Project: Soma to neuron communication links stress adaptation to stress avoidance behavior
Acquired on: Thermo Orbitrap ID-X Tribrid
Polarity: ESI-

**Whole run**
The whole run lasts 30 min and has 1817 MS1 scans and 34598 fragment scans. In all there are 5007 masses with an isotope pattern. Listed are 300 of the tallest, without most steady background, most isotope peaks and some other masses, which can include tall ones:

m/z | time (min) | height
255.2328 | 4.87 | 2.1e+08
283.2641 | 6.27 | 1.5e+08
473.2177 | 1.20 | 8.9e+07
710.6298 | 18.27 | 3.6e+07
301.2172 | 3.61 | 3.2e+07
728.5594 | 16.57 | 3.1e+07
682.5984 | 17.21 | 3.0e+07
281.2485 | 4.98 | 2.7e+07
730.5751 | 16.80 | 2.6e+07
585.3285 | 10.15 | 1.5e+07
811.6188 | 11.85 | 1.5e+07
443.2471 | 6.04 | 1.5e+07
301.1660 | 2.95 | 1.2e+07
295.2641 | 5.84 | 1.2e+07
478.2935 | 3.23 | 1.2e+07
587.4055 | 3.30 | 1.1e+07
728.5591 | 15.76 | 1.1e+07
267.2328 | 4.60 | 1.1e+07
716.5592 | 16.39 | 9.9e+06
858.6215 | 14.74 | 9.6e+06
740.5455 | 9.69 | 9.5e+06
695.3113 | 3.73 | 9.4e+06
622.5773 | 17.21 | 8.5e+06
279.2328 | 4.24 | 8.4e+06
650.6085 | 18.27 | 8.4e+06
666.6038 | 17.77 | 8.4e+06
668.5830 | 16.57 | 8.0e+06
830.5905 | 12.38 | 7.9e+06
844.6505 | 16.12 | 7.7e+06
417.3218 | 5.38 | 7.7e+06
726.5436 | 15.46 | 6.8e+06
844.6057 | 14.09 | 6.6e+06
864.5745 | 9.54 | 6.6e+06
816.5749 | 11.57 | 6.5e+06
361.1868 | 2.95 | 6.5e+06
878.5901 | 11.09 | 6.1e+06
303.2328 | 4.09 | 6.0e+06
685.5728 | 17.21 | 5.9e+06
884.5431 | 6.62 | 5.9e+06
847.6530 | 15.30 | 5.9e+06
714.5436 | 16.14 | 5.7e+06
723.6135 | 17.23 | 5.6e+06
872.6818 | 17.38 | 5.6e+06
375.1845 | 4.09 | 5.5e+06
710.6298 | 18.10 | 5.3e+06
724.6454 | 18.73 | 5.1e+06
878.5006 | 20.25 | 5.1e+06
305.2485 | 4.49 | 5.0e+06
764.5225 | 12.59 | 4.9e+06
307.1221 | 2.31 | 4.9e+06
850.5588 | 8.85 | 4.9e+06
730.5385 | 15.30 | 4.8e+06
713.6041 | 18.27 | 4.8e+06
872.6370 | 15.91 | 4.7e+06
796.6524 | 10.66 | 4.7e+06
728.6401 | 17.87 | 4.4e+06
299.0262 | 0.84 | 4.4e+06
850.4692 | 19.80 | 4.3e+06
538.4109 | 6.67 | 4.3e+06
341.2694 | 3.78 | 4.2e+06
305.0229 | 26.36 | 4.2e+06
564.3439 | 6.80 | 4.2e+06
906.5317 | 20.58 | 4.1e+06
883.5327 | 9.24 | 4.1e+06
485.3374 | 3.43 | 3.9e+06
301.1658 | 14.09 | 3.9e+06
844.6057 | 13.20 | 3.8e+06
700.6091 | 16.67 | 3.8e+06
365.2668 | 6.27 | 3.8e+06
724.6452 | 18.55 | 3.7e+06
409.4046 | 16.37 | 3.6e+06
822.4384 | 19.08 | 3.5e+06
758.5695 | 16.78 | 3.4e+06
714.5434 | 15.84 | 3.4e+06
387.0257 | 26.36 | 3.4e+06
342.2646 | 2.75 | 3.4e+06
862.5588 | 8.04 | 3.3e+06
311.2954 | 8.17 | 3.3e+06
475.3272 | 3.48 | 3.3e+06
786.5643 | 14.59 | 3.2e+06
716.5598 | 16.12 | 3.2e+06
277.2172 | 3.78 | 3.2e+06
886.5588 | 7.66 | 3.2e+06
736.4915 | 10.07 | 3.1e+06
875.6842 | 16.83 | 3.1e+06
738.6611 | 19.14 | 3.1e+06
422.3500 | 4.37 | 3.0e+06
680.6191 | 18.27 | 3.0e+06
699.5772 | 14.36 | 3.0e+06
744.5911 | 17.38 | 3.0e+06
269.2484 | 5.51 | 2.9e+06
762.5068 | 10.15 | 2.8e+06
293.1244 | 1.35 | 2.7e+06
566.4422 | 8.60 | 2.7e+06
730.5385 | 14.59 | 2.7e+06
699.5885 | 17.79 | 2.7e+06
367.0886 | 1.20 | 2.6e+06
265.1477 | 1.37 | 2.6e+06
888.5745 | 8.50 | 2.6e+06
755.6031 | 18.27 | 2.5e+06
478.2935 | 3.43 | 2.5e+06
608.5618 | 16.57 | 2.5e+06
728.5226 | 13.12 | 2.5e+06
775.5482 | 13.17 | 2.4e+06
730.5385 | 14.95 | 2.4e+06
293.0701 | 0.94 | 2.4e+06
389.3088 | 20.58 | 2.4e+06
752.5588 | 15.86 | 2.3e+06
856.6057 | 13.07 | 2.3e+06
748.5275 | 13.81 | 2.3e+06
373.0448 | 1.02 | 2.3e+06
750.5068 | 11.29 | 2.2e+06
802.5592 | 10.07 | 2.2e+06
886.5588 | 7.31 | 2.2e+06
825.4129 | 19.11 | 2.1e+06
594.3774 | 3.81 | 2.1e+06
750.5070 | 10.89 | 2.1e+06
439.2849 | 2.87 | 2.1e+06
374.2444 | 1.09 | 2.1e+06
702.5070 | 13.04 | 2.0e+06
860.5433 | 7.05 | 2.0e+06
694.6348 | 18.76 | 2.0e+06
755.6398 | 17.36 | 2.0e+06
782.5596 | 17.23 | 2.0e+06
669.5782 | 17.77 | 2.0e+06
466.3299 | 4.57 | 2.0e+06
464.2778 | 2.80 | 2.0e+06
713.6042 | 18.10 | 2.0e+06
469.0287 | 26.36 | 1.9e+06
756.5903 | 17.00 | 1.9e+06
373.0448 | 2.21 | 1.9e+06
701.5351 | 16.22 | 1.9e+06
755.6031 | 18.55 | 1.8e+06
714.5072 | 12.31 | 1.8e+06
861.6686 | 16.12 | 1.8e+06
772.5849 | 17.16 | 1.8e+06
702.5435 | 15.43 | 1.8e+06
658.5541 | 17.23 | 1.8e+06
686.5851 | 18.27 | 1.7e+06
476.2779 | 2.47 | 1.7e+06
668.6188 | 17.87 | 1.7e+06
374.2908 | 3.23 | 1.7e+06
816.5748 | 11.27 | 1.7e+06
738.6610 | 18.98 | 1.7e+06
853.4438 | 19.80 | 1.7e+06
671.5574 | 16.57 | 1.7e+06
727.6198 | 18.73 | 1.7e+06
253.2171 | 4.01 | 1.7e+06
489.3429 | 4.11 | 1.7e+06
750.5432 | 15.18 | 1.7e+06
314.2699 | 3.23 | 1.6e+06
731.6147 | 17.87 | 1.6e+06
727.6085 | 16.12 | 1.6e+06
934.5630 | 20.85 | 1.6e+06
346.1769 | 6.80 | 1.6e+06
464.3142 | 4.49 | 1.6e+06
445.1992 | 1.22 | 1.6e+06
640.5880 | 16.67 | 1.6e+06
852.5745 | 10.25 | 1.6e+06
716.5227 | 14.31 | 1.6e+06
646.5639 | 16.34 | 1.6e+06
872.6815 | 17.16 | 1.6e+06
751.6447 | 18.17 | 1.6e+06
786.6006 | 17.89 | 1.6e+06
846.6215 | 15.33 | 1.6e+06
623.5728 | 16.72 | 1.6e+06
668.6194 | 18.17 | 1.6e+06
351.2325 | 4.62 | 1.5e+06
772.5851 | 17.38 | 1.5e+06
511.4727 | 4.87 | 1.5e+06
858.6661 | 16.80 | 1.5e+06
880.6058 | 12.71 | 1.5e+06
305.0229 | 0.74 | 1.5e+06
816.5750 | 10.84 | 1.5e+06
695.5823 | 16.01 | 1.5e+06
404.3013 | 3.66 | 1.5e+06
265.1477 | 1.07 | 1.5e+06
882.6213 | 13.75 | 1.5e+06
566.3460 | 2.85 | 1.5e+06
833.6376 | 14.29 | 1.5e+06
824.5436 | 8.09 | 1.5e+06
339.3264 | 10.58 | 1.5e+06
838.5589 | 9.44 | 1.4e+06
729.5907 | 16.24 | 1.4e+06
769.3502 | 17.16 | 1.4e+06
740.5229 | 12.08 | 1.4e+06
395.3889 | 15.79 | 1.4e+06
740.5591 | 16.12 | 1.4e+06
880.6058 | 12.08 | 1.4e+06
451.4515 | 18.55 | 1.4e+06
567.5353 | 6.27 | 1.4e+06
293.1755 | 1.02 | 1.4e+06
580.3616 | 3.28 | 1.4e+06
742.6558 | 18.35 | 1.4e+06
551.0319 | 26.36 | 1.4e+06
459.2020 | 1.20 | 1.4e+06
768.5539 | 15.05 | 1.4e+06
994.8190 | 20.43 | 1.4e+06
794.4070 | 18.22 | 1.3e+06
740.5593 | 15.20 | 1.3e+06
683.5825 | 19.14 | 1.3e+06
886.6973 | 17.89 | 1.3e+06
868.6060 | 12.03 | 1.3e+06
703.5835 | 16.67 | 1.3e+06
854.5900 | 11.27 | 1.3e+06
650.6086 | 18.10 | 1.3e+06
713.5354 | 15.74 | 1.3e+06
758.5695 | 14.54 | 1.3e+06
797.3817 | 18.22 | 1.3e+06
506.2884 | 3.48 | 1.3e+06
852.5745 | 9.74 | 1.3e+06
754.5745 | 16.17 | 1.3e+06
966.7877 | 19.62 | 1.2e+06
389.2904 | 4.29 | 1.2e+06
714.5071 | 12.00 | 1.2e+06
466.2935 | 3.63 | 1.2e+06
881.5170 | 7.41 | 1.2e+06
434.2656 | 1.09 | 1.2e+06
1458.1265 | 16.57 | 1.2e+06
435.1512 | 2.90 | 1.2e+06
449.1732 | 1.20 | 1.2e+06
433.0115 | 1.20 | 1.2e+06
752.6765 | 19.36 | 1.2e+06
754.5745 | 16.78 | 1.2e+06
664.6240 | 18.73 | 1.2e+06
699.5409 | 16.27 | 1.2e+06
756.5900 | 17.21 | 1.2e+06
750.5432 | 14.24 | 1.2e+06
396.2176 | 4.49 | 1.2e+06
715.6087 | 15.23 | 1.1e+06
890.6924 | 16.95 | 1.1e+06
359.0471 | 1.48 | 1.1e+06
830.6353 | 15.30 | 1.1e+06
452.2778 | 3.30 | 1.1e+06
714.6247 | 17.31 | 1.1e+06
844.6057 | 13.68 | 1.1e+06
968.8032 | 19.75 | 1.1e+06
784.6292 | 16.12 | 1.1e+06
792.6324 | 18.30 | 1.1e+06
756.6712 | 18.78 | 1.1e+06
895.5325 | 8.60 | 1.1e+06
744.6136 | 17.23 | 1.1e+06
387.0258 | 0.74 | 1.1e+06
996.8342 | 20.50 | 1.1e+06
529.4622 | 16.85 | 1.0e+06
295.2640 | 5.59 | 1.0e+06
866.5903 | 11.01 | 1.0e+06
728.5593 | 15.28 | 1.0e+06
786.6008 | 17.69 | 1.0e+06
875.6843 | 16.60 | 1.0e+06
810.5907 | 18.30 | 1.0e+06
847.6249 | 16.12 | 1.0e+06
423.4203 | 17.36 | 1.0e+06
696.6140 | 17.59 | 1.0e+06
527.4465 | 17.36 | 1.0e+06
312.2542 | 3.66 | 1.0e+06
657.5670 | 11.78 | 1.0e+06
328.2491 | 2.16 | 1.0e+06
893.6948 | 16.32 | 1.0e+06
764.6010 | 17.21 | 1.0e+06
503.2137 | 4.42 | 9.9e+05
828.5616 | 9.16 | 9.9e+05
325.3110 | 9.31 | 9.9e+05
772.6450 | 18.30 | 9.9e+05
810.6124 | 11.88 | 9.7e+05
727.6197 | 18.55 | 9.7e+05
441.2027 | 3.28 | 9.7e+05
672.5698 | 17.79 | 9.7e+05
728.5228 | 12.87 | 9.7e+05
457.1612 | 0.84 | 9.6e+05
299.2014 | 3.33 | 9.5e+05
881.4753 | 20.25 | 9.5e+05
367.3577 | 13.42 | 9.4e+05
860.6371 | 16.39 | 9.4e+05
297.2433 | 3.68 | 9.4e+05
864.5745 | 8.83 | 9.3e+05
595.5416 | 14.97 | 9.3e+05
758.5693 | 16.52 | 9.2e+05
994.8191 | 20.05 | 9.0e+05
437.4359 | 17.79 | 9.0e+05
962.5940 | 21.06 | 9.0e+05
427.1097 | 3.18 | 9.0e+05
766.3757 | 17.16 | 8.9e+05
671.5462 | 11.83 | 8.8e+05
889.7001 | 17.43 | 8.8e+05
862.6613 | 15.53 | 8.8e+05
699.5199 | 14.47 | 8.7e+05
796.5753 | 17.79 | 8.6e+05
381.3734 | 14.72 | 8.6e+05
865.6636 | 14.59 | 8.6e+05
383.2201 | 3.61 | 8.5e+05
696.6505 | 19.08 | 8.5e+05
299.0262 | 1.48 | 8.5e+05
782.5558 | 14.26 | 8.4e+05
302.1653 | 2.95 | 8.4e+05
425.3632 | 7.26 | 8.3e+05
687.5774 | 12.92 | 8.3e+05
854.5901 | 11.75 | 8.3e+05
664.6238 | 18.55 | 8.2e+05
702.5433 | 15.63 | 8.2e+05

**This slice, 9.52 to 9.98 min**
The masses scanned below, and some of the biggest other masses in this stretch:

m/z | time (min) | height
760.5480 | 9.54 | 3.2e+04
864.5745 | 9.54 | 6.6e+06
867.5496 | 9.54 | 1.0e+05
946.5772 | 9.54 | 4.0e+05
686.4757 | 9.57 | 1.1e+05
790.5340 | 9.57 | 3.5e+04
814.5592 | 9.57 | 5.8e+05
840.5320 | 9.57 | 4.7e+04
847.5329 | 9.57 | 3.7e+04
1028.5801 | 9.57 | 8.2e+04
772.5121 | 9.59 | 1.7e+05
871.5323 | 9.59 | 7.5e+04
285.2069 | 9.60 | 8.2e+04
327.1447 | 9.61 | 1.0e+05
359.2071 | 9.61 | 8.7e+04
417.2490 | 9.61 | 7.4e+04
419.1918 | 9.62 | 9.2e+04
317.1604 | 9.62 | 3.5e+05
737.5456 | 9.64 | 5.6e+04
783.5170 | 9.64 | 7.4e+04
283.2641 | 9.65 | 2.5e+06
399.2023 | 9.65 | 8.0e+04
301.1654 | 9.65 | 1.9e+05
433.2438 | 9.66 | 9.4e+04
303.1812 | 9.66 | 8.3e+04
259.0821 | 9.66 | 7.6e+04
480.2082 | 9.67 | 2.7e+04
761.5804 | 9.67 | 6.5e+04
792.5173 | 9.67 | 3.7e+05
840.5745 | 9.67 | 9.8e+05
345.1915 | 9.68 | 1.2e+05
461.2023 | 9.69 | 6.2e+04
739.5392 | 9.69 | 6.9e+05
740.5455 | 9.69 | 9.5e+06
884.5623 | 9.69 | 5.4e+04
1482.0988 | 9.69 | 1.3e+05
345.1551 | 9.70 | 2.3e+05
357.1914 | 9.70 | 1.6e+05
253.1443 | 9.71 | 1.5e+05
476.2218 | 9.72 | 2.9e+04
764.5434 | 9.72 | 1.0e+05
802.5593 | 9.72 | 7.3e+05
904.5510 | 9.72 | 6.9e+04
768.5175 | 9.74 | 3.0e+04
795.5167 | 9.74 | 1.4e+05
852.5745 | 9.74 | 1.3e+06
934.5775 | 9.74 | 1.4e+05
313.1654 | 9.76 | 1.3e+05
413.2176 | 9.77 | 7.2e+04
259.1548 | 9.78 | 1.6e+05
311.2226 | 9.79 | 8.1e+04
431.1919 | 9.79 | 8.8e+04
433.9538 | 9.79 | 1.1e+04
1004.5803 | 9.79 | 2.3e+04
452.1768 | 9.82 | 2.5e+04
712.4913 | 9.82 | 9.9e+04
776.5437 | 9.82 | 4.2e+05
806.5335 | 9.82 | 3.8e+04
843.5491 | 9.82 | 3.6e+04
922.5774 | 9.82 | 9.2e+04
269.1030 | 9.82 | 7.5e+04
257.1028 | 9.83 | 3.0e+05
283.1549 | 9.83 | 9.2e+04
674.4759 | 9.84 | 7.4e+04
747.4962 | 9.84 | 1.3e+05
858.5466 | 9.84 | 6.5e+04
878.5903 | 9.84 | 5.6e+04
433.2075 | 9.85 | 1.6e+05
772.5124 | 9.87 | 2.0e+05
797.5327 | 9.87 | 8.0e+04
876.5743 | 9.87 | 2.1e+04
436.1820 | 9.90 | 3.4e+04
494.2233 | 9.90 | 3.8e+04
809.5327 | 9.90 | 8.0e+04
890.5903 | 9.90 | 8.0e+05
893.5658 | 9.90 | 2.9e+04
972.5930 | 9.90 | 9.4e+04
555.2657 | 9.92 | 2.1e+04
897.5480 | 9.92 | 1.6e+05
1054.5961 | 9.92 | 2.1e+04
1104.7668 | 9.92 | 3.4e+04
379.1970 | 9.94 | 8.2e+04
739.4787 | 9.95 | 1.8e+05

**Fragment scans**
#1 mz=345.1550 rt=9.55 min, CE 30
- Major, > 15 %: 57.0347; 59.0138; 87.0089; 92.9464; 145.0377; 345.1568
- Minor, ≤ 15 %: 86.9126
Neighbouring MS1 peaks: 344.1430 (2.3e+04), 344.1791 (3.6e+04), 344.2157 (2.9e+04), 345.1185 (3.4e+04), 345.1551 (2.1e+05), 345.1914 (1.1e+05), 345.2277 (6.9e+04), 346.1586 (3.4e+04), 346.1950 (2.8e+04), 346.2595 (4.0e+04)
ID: Ion formula C16H25O8-; adduct and structure open.
Fragment ions:
57.0347: C3H5O-
59.0138: C2H3O2-
87.0089: C3H3O3-
345.1568: C16H25O8- (precursor)

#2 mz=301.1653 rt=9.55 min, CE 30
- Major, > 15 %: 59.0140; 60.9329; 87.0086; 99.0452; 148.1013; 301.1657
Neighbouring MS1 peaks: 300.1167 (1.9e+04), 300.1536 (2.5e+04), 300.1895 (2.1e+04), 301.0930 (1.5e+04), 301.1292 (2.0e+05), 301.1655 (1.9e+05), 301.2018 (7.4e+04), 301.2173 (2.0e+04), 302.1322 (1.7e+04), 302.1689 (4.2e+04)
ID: Ion formula C15H25O6-; adduct and structure open.
Fragment ions:
59.0140: C2H3O2-
87.0086: C3H3O3-
99.0452: C5H7O2-
301.1657: C15H25O6- (precursor)

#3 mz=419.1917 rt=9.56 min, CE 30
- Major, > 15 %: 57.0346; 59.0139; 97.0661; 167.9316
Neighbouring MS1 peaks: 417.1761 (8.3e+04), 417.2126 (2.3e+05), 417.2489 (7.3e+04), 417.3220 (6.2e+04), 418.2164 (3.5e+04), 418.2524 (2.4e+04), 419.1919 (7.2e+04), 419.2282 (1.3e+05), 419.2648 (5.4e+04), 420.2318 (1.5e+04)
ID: Ion formula C19H31O10-; adduct and structure open.
Fragment ions:
57.0346: C3H5O-
59.0139: C2H3O2-
97.0661: C6H9O-

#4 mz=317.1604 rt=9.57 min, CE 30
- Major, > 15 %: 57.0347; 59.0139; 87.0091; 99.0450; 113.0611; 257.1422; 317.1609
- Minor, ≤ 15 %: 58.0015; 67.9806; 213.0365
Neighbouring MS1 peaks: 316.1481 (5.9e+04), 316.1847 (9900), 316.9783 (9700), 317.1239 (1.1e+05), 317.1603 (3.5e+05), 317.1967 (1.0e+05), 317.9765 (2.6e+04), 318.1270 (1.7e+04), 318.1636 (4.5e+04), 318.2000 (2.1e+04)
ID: Ion formula C15H25O7-; adduct and structure open.
Fragment ions:
57.0347: C3H5O-
59.0139: C2H3O2-
87.0091: C3H3O3-
99.0450: C5H7O2-
113.0611: C6H9O2-
317.1609: C15H25O7- (precursor)

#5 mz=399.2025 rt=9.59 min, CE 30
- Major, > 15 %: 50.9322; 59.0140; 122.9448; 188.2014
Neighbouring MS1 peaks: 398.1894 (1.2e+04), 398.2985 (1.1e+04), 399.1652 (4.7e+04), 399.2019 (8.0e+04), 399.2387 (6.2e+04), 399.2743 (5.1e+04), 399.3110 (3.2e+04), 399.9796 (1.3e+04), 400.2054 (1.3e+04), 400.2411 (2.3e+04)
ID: Ion formula C20H31O8-; adduct and structure open. This scan alone may not settle the call. The spectrum may be mixed.
Fragment ions:
59.0140: C2H3O2-

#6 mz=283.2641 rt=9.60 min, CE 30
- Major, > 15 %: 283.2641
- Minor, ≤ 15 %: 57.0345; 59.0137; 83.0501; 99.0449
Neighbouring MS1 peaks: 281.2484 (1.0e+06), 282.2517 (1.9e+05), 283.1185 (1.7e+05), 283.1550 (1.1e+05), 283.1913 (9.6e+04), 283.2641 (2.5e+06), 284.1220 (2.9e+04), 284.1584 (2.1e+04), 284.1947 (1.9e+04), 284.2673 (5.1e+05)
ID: Ion formula C18H35O2-; adduct and structure open. May be an in-source fragment.
Fragment ions:
57.0345: C3H5O-
59.0137: C2H3O2-
83.0501: C5H7O-
99.0449: C5H7O2- (C13H28 lost)
283.2641: C18H35O2- (precursor)

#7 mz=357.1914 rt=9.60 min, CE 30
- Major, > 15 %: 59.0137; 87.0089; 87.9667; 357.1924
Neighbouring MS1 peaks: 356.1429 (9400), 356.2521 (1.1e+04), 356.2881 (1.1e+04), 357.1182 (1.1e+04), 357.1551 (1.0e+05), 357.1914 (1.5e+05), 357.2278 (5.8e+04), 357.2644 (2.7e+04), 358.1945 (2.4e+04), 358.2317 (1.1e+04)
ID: Ion formula C18H29O7-; adduct and structure open.
Fragment ions:
59.0137: C2H3O2-
87.0089: C3H3O3-
357.1924: C18H29O7- (precursor)

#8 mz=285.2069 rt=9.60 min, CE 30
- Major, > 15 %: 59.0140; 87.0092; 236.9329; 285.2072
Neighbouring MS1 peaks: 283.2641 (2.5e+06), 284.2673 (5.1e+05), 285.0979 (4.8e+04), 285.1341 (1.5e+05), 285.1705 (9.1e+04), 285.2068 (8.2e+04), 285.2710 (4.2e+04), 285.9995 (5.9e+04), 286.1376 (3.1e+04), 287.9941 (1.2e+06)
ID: Ion formula C16H29O4-; adduct and structure open.
Fragment ions:
59.0140: C2H3O2-
87.0092: C3H3O3- (C13H26O lost)
285.2072: C16H29O4- (precursor)

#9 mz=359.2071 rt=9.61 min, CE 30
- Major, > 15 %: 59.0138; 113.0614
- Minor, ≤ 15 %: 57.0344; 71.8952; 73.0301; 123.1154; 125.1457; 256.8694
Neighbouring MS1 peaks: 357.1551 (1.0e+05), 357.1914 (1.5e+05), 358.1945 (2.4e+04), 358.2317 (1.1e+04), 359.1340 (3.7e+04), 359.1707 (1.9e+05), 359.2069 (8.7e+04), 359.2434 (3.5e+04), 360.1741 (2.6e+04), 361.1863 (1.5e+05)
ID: Ion formula C18H31O7-; adduct and structure open.
Fragment ions:
57.0344: C3H5O-
59.0138: C2H3O2-
73.0301: C3H5O2-
113.0614: C6H9O2-

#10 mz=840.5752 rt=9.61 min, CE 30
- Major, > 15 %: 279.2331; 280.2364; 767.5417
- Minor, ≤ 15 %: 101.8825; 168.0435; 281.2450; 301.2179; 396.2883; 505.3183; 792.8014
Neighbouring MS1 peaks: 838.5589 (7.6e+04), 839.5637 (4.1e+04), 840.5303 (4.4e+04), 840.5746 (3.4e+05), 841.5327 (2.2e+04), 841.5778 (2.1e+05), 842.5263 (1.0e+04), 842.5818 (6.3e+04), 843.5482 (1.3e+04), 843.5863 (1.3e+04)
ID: Ion formula C46H83NO10P-; adduct and structure open. Likely class: Glycerophospholipids.
Fragment ions:
168.0435: C4H11NO4P-
279.2331: C18H31O2-

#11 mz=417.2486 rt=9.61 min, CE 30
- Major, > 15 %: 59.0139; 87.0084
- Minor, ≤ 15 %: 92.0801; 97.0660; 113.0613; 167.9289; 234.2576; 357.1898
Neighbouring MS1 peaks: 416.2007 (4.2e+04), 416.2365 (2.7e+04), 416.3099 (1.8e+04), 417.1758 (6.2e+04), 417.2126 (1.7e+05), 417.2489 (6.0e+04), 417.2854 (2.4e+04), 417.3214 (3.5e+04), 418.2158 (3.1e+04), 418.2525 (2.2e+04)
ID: Ion formula C21H37O8-; adduct and structure open.
Fragment ions:
59.0139: C2H3O2-
87.0084: C3H3O3-
97.0660: C6H9O-
113.0613: C6H9O2-

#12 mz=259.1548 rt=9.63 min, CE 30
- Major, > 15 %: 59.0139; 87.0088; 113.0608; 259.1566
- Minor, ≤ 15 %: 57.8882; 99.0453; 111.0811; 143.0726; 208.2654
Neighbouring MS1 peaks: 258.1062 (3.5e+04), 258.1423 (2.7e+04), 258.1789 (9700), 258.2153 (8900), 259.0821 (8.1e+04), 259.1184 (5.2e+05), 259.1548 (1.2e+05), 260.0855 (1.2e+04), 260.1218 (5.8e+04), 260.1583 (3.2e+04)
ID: Ion formula C13H23O5-; adduct and structure open.
Fragment ions:
59.0139: C2H3O2-
87.0088: C3H3O3- (C10H20O2 lost)
99.0453: C5H7O2- (C8H16O3 lost)
111.0811: C7H11O- (C6H12O4 lost)
113.0608: C6H9O2- (C7H14O3 lost)
259.1566: C13H23O5- (precursor)

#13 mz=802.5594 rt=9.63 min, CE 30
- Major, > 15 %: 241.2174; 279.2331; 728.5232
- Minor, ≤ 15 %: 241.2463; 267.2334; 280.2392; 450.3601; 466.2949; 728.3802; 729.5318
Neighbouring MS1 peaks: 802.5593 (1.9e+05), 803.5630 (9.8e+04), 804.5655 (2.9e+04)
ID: [M+CH3COO]- of PC 15:0_18:2, C41H78NO8P (rule-based lipid annotation).
Fragment ions:
241.2174: C15H29O2-
267.2334: C17H31O2-
279.2331: C18H31O2-
728.5232: C40H75NO8P- (C3H6O2 lost)

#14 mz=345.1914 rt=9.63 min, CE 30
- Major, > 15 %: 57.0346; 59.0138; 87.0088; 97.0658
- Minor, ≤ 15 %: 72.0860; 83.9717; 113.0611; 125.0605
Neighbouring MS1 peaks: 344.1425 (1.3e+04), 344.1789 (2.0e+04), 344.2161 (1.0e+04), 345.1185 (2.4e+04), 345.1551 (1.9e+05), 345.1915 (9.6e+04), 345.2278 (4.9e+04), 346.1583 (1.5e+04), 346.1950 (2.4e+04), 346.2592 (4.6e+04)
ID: Ion formula C17H29O7-; adduct and structure open.
Fragment ions:
57.0346: C3H5O-
59.0138: C2H3O2-
87.0088: C3H3O3-
97.0658: C6H9O-
113.0611: C6H9O2-
125.0605: C7H9O2-

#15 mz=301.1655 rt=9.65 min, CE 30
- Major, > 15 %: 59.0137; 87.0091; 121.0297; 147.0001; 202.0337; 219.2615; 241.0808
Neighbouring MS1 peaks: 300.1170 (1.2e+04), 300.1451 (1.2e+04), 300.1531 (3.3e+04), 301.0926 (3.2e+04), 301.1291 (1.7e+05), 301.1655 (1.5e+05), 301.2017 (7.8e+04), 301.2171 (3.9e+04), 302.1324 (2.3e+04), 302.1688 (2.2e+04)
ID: Ion formula C15H25O6-; adduct and structure open.
Fragment ions:
59.0137: C2H3O2-
87.0091: C3H3O3-
121.0297: C7H5O2-

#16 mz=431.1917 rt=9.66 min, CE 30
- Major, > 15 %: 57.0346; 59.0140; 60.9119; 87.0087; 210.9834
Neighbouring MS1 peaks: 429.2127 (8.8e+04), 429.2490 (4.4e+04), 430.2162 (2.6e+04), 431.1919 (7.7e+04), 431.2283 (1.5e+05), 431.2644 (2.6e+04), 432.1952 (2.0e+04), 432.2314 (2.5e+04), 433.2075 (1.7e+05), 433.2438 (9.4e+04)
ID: Ion formula C20H31O10-; adduct and structure open.
Fragment ions:
57.0346: C3H5O-
59.0140: C2H3O2-
87.0087: C3H3O3-

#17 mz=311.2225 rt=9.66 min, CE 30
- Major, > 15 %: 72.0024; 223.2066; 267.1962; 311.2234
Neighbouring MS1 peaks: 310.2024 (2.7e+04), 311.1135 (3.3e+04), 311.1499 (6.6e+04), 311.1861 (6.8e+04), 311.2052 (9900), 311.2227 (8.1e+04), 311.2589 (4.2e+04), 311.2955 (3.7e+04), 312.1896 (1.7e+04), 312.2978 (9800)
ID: Ion formula C18H31O4-; adduct and structure open.
Fragment ions:
223.2066: C15H27O- (C3H4O3 lost)
267.1962: C16H27O3- (C2H4O lost)
311.2234: C18H31O4- (precursor)

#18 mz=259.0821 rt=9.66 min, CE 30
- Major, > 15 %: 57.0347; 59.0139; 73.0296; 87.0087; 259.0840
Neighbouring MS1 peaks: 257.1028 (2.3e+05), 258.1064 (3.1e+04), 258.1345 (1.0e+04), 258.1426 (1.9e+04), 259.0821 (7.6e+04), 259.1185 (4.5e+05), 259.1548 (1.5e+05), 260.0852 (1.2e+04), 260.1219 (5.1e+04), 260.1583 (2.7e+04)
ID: Ion formula C11H15O7-; adduct and structure open.
Fragment ions:
57.0347: C3H5O-
59.0139: C2H3O2-
73.0296: C3H5O2- (C8H10O5 lost)
87.0087: C3H3O3- (C8H12O4 lost)
259.0840: C11H15O7- (precursor)

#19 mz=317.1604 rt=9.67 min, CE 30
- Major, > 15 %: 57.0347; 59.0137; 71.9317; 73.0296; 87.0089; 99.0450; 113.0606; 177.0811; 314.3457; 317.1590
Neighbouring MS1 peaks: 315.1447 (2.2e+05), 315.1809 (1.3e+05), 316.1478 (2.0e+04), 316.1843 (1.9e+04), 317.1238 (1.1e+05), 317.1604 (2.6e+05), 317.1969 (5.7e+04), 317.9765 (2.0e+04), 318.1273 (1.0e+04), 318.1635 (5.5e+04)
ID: Ion formula C15H25O7-; adduct and structure open.
Fragment ions:
57.0347: C3H5O-
59.0137: C2H3O2-
73.0296: C3H5O2-
87.0089: C3H3O3-
99.0450: C5H7O2-
113.0606: C6H9O2-
317.1590: C15H25O7- (precursor)

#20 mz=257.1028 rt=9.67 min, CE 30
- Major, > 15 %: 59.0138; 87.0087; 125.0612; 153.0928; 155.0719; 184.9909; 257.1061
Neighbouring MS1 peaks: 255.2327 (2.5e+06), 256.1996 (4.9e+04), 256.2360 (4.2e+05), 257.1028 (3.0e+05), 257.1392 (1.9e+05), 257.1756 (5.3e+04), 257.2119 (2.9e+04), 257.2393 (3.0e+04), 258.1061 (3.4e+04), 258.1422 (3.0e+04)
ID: Ion formula C12H17O6-; adduct and structure open.
Fragment ions:
59.0138: C2H3O2- (C10H14O4 lost)
87.0087: C3H3O3- (C9H14O3 lost)
125.0612: C7H9O2- (C5H8O4 lost)
153.0928: C9H13O2- (C3H4O4 lost)
155.0719: C8H11O3- (C4H6O3 lost)
257.1061: C12H17O6- (precursor)

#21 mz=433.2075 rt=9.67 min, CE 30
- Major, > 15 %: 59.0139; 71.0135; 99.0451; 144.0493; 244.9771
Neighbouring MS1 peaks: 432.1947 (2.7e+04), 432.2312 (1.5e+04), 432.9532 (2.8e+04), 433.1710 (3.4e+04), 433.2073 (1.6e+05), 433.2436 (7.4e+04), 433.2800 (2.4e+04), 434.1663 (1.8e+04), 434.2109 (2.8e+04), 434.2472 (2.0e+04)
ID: Ion formula C20H33O10-; adduct and structure open.
Fragment ions:
59.0139: C2H3O2-
71.0135: C3H3O2-
99.0451: C5H7O2-

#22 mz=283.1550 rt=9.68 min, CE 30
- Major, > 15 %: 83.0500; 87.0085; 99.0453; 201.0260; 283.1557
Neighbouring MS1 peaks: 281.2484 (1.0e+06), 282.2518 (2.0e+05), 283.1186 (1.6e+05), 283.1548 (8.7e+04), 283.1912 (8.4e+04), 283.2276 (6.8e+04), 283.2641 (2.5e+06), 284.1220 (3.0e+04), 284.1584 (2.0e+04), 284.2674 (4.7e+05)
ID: Ion formula C15H23O5-; adduct and structure open.
Fragment ions:
83.0500: C5H7O-
87.0085: C3H3O3- (C12H20O2 lost)
99.0453: C5H7O2- (C10H16O3 lost)
283.1557: C15H23O5- (precursor)

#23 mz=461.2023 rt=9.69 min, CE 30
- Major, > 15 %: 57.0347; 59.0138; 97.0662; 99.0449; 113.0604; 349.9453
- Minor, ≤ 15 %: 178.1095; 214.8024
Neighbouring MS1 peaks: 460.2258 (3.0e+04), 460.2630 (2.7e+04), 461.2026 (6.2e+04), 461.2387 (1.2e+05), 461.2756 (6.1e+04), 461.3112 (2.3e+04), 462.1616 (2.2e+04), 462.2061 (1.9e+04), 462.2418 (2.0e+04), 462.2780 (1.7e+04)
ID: Ion formula C21H33O11-; adduct and structure open.
Fragment ions:
57.0347: C3H5O-
59.0138: C2H3O2-
97.0662: C6H9O-
99.0449: C5H7O2-
113.0604: C6H9O2-

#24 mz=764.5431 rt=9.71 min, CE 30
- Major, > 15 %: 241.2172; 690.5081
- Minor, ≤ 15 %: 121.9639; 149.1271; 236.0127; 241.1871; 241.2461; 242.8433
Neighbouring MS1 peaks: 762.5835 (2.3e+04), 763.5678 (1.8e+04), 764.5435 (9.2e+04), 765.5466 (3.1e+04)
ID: Level 3: PC 15:0_15:0 | C38H76NO8P | [M+CH3COO]-. Branching and the place of the chain on the backbone are not determined.
Fragment ions:
121.9639: CHNO4P-
236.0127: C10H7NO4P-
241.2172: C15H29O2-
690.5081: C37H73NO8P- (C3H6O2 lost)

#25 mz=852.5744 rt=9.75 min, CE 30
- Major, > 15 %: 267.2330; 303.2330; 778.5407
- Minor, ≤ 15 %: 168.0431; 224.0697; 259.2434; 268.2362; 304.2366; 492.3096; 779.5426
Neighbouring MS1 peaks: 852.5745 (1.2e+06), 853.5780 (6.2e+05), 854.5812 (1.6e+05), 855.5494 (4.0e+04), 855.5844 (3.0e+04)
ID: phosphatidylcholine; PC 17:1_20:4; C45H80NO8P; [M+CH3COO]-. Double-bond positions are not determined.
Fragment ions:
267.2330: C17H31O2-
303.2330: C20H31O2-
492.3096: C24H47NO7P-
778.5407: C44H77NO8P- (C3H6O2 lost)

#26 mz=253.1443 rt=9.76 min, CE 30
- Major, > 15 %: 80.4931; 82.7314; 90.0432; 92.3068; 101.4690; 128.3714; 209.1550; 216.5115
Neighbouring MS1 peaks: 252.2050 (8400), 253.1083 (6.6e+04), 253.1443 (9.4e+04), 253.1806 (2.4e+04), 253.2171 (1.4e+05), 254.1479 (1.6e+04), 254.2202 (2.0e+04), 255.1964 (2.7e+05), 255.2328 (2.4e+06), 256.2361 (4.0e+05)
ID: C14H21O4-; most likely C14H22O4 as [M-H]-. No structure assigned. The spectrum may be mixed.

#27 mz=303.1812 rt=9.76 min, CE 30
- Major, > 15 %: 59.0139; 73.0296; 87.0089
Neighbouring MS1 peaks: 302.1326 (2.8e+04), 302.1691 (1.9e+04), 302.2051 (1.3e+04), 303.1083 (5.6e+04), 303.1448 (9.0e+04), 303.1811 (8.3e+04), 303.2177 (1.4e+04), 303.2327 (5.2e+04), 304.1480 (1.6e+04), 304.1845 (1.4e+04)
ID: Best ion formula, uncertain: C15H27O6-. The spectrum may be mixed.
Fragment ions:
59.0139: C2H3O2-
73.0296: C3H5O2-
87.0089: C3H3O3-

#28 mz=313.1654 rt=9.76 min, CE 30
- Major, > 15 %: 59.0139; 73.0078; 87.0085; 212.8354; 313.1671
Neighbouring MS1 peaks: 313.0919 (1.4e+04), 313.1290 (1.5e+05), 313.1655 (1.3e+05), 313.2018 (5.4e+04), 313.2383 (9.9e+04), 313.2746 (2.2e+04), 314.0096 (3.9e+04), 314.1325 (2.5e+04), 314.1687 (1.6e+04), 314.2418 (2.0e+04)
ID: Best ion formula, uncertain: C16H25O6-. The spectrum may be mixed.
Fragment ions:
59.0139: C2H3O2-
87.0085: C3H3O3-
313.1671: C16H25O6- (precursor)

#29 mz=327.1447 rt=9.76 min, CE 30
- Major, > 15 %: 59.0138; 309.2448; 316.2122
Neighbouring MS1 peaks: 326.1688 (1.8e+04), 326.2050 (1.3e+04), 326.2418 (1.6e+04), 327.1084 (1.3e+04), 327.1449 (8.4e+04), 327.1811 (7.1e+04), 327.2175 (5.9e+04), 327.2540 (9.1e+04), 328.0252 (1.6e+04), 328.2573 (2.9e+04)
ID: Ion formula C16H23O7-; adduct and structure open. This scan alone may not settle the call. The spectrum may be mixed.

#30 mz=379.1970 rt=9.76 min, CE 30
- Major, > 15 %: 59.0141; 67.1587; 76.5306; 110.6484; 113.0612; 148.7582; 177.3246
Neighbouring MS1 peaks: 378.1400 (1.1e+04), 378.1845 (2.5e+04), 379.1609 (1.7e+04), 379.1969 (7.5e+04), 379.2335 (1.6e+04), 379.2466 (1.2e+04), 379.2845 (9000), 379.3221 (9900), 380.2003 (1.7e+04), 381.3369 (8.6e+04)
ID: Best ion formula, uncertain: C17H31O9-. Some main peaks are unassigned, so the spectrum may be mixed.

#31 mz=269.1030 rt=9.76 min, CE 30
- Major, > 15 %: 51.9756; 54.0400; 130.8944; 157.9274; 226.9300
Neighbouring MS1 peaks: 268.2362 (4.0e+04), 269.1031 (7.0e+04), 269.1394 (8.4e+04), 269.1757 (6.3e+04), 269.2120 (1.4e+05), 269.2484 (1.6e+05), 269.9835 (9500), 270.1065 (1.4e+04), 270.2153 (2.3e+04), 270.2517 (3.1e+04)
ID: Best ion formula, uncertain: C13H17O6-. This scan alone may not settle the call. The spectrum may be mixed.

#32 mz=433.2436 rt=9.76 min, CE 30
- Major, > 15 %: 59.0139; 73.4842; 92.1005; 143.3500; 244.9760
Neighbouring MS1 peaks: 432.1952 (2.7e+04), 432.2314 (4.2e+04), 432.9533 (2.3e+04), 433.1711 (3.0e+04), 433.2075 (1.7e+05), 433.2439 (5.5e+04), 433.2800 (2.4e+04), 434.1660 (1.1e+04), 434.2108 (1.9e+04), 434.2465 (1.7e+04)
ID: Best ion formula, uncertain: C21H37O9-. Another ion of the same compound would help confirm this. The spectrum may be mixed.
Fragment ions:
59.0139: C2H3O2-

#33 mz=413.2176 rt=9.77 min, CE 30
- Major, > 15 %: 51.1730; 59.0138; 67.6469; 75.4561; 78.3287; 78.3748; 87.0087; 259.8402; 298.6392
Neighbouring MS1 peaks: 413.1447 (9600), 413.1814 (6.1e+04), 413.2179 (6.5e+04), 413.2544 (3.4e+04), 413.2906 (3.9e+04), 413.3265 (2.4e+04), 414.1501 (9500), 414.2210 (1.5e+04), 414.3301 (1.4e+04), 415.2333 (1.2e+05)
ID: Best ion formula, uncertain: C21H33O8-. Some main peaks are unassigned, so the spectrum may be mixed. The spectrum may be mixed.

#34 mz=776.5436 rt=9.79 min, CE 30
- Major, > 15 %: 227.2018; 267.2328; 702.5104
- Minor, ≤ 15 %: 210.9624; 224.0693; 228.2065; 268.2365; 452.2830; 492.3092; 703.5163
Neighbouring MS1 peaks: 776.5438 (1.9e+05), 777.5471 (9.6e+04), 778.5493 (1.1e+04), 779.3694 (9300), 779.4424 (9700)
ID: phosphatidylcholine; PC 14:0_17:1; C39H76NO8P; [M+CH3COO]-. Chain lengths come from the fragments; sn-positions and double-bond positions are open.
Fragment ions:
227.2018: C14H27O2-
267.2328: C17H31O2-

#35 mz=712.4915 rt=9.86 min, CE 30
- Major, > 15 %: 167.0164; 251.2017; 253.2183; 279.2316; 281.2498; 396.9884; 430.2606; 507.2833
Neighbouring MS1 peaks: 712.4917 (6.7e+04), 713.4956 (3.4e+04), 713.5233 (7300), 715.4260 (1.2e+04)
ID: C39H71NO8P-; most likely C39H72NO8P as [M-H]-. No structure assigned.

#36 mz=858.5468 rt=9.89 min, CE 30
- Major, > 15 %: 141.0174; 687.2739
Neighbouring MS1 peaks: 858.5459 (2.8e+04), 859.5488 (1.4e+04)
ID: Best ion formula, uncertain: C43H82NNaO12P-. Another ion of the same compound would help confirm this.
Fragment ions:
141.0174: C4H6NaO4-

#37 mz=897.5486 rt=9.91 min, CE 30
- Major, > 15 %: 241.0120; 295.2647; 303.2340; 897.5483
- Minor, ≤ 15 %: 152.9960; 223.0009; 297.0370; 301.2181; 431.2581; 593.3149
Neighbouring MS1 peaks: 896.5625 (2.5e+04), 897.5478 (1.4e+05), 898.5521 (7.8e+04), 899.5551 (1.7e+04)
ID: [M-H]- of PI 19:1_20:4, C48H83O13P (rule-based lipid annotation).
Fragment ions:
152.9960: C3H6O5P-
223.0009: C6H8O7P-
241.0120: C6H10O8P-
295.2647: C19H35O2-
301.2181: C20H29O2-
897.5483: C48H82O13P- (precursor)

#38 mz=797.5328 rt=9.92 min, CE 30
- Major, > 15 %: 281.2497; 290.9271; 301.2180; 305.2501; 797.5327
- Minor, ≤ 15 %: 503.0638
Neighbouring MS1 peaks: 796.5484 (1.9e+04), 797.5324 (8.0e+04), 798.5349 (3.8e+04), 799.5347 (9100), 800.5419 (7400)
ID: Ion formula C44H78O10P-; adduct and structure open.

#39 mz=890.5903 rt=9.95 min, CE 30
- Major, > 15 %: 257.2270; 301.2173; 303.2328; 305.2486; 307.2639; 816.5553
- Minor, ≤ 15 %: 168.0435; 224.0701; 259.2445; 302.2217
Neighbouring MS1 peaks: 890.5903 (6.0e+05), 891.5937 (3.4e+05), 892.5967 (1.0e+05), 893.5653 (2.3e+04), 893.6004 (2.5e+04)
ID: phosphatidylcholine; PC 40:7; C48H82NO8P; [M+CH3COO]-.
Fragment ions:
168.0435: C4H11NO4P-
224.0701: C7H15NO5P-
257.2270: C19H29-
301.2173: C20H29O2-
303.2328: C20H31O2-
305.2486: C20H33O2-
307.2639: C20H35O2-
816.5553: C47H79NO8P- (C3H6O2 lost)

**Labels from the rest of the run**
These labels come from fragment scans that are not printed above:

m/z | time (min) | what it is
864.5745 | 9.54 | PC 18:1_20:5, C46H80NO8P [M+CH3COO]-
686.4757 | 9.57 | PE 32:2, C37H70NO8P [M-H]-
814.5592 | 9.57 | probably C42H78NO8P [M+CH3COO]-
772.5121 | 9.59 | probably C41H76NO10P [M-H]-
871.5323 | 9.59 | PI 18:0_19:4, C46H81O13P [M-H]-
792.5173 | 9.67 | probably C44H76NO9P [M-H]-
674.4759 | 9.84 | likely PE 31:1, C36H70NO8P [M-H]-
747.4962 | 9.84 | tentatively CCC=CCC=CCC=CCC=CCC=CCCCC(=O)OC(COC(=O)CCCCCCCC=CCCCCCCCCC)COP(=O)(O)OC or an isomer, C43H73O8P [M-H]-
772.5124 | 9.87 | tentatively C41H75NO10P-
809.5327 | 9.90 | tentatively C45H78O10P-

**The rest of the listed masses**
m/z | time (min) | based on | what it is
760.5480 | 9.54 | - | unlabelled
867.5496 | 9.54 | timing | probably [M+NO3]- of the molecule that gives 864.5745 (PC 18:1_20:5)
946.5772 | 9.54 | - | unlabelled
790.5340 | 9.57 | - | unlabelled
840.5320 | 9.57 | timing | probably [M+Cl]- of the molecule that gives 864.5745 (PC 18:1_20:5)
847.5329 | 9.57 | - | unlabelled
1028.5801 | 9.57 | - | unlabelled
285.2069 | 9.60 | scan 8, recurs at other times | C16H29O4- (perhaps background, or a peak's tail)
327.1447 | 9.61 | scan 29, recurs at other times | probably C16H23O7- (the spectrum may be mixed) (perhaps background, or a peak's tail)
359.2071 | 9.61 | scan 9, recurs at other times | C18H31O7- (perhaps background, or a peak's tail)
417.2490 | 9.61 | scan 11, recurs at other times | C21H37O8- (perhaps background, or a peak's tail)
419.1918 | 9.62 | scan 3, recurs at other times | C19H31O10- (perhaps background, or a peak's tail)
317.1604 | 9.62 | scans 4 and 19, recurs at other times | C15H25O7- (perhaps background, or a peak's tail)
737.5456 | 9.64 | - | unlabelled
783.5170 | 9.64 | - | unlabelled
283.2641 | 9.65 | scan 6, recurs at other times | C18H35O2- (perhaps background, or a peak's tail)
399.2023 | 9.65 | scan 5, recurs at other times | probably C20H31O8- (the spectrum may be mixed) (perhaps background, or a peak's tail)
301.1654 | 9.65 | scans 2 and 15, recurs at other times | C15H25O6- (perhaps background, or a peak's tail)
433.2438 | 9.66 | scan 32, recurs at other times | tentatively C21H37O9- (the spectrum may be mixed) (perhaps background, or a peak's tail)
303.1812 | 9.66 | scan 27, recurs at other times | tentatively C15H27O6- (the spectrum may be mixed) (perhaps background, or a peak's tail)
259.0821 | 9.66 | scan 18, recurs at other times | C11H15O7- (perhaps background, or a peak's tail)
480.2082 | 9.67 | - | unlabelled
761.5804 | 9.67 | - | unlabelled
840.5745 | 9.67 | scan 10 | C46H83NO10P-
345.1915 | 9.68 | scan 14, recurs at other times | C17H29O7- (perhaps background, or a peak's tail)
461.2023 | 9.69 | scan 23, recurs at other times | C21H33O11- (perhaps background, or a peak's tail)
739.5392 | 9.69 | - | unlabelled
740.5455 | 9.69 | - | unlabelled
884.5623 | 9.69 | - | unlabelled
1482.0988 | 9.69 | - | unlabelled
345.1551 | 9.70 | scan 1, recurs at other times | C16H25O8- (perhaps background, or a peak's tail)
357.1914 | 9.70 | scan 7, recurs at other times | C18H29O7- (perhaps background, or a peak's tail)
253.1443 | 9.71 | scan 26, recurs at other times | probably C14H22O4 [M-H]- (the spectrum may be mixed) (perhaps background, or a peak's tail)
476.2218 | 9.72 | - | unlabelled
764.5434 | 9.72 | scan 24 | PC 15:0_15:0, C38H76NO8P [M+CH3COO]-
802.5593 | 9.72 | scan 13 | PC 15:0_18:2, C41H78NO8P [M+CH3COO]-
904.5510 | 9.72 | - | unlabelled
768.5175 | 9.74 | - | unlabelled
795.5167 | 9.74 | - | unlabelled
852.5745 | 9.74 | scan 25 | PC 17:1_20:4, C45H80NO8P [M+CH3COO]-
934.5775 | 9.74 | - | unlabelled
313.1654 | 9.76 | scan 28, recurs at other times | tentatively C16H25O6- (the spectrum may be mixed) (perhaps background, or a peak's tail)
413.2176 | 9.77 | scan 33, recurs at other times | tentatively C21H33O8- (the spectrum may be mixed) (perhaps background, or a peak's tail)
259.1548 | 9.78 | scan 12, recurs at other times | C13H23O5- (perhaps background, or a peak's tail)
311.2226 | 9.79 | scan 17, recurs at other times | C18H31O4- (perhaps background, or a peak's tail)
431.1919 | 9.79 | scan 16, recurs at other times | C20H31O10- (perhaps background, or a peak's tail)
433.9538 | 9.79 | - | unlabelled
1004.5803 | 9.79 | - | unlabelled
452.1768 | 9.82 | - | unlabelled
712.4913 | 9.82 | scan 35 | probably C39H72NO8P [M-H]-
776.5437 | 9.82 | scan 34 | PC 14:0_17:1, C39H76NO8P [M+CH3COO]-
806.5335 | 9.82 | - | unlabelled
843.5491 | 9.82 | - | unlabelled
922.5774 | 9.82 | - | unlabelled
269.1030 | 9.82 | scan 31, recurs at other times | tentatively C13H17O6- (the spectrum may be mixed) (perhaps background, or a peak's tail)
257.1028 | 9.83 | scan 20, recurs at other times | C12H17O6- (perhaps background, or a peak's tail)
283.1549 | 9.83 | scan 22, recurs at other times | C15H23O5- (perhaps background, or a peak's tail)
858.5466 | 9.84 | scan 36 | tentatively C43H82NNaO12P-
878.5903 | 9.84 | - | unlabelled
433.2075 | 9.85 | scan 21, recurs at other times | C20H33O10- (perhaps background, or a peak's tail)
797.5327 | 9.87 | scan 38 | probably C44H78O10P-
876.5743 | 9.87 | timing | probably [M+HCOO]- of the molecule that gives 890.5903 (PC 40:7)
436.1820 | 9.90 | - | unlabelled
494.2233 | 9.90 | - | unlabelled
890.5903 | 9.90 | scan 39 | PC 40:7, C48H82NO8P [M+CH3COO]-
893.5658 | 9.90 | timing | probably [M+NO3]- of the molecule that gives 890.5903 (PC 40:7)
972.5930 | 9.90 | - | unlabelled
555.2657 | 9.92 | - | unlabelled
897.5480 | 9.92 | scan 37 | PI 19:1_20:4, C48H83O13P [M-H]-
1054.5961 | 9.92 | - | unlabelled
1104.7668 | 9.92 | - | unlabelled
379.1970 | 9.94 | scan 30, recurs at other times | tentatively C17H31O9- (the spectrum may be mixed) (perhaps background, or a peak's tail)
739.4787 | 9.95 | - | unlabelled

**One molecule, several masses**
- At 9.54 min, 3 masses probably come from one molecule, PC 18:1_20:5 (C46H80NO8P): 864.5745 [M+CH3COO]-, 840.5320 [M+Cl]- and 867.5496 [M+NO3]-.
- At 9.90 min, 3 masses probably come from one molecule, PC 40:7 (C48H82NO8P): 890.5903 [M+CH3COO]-, 876.5743 [M+HCOO]- and 893.5658 [M+NO3]-.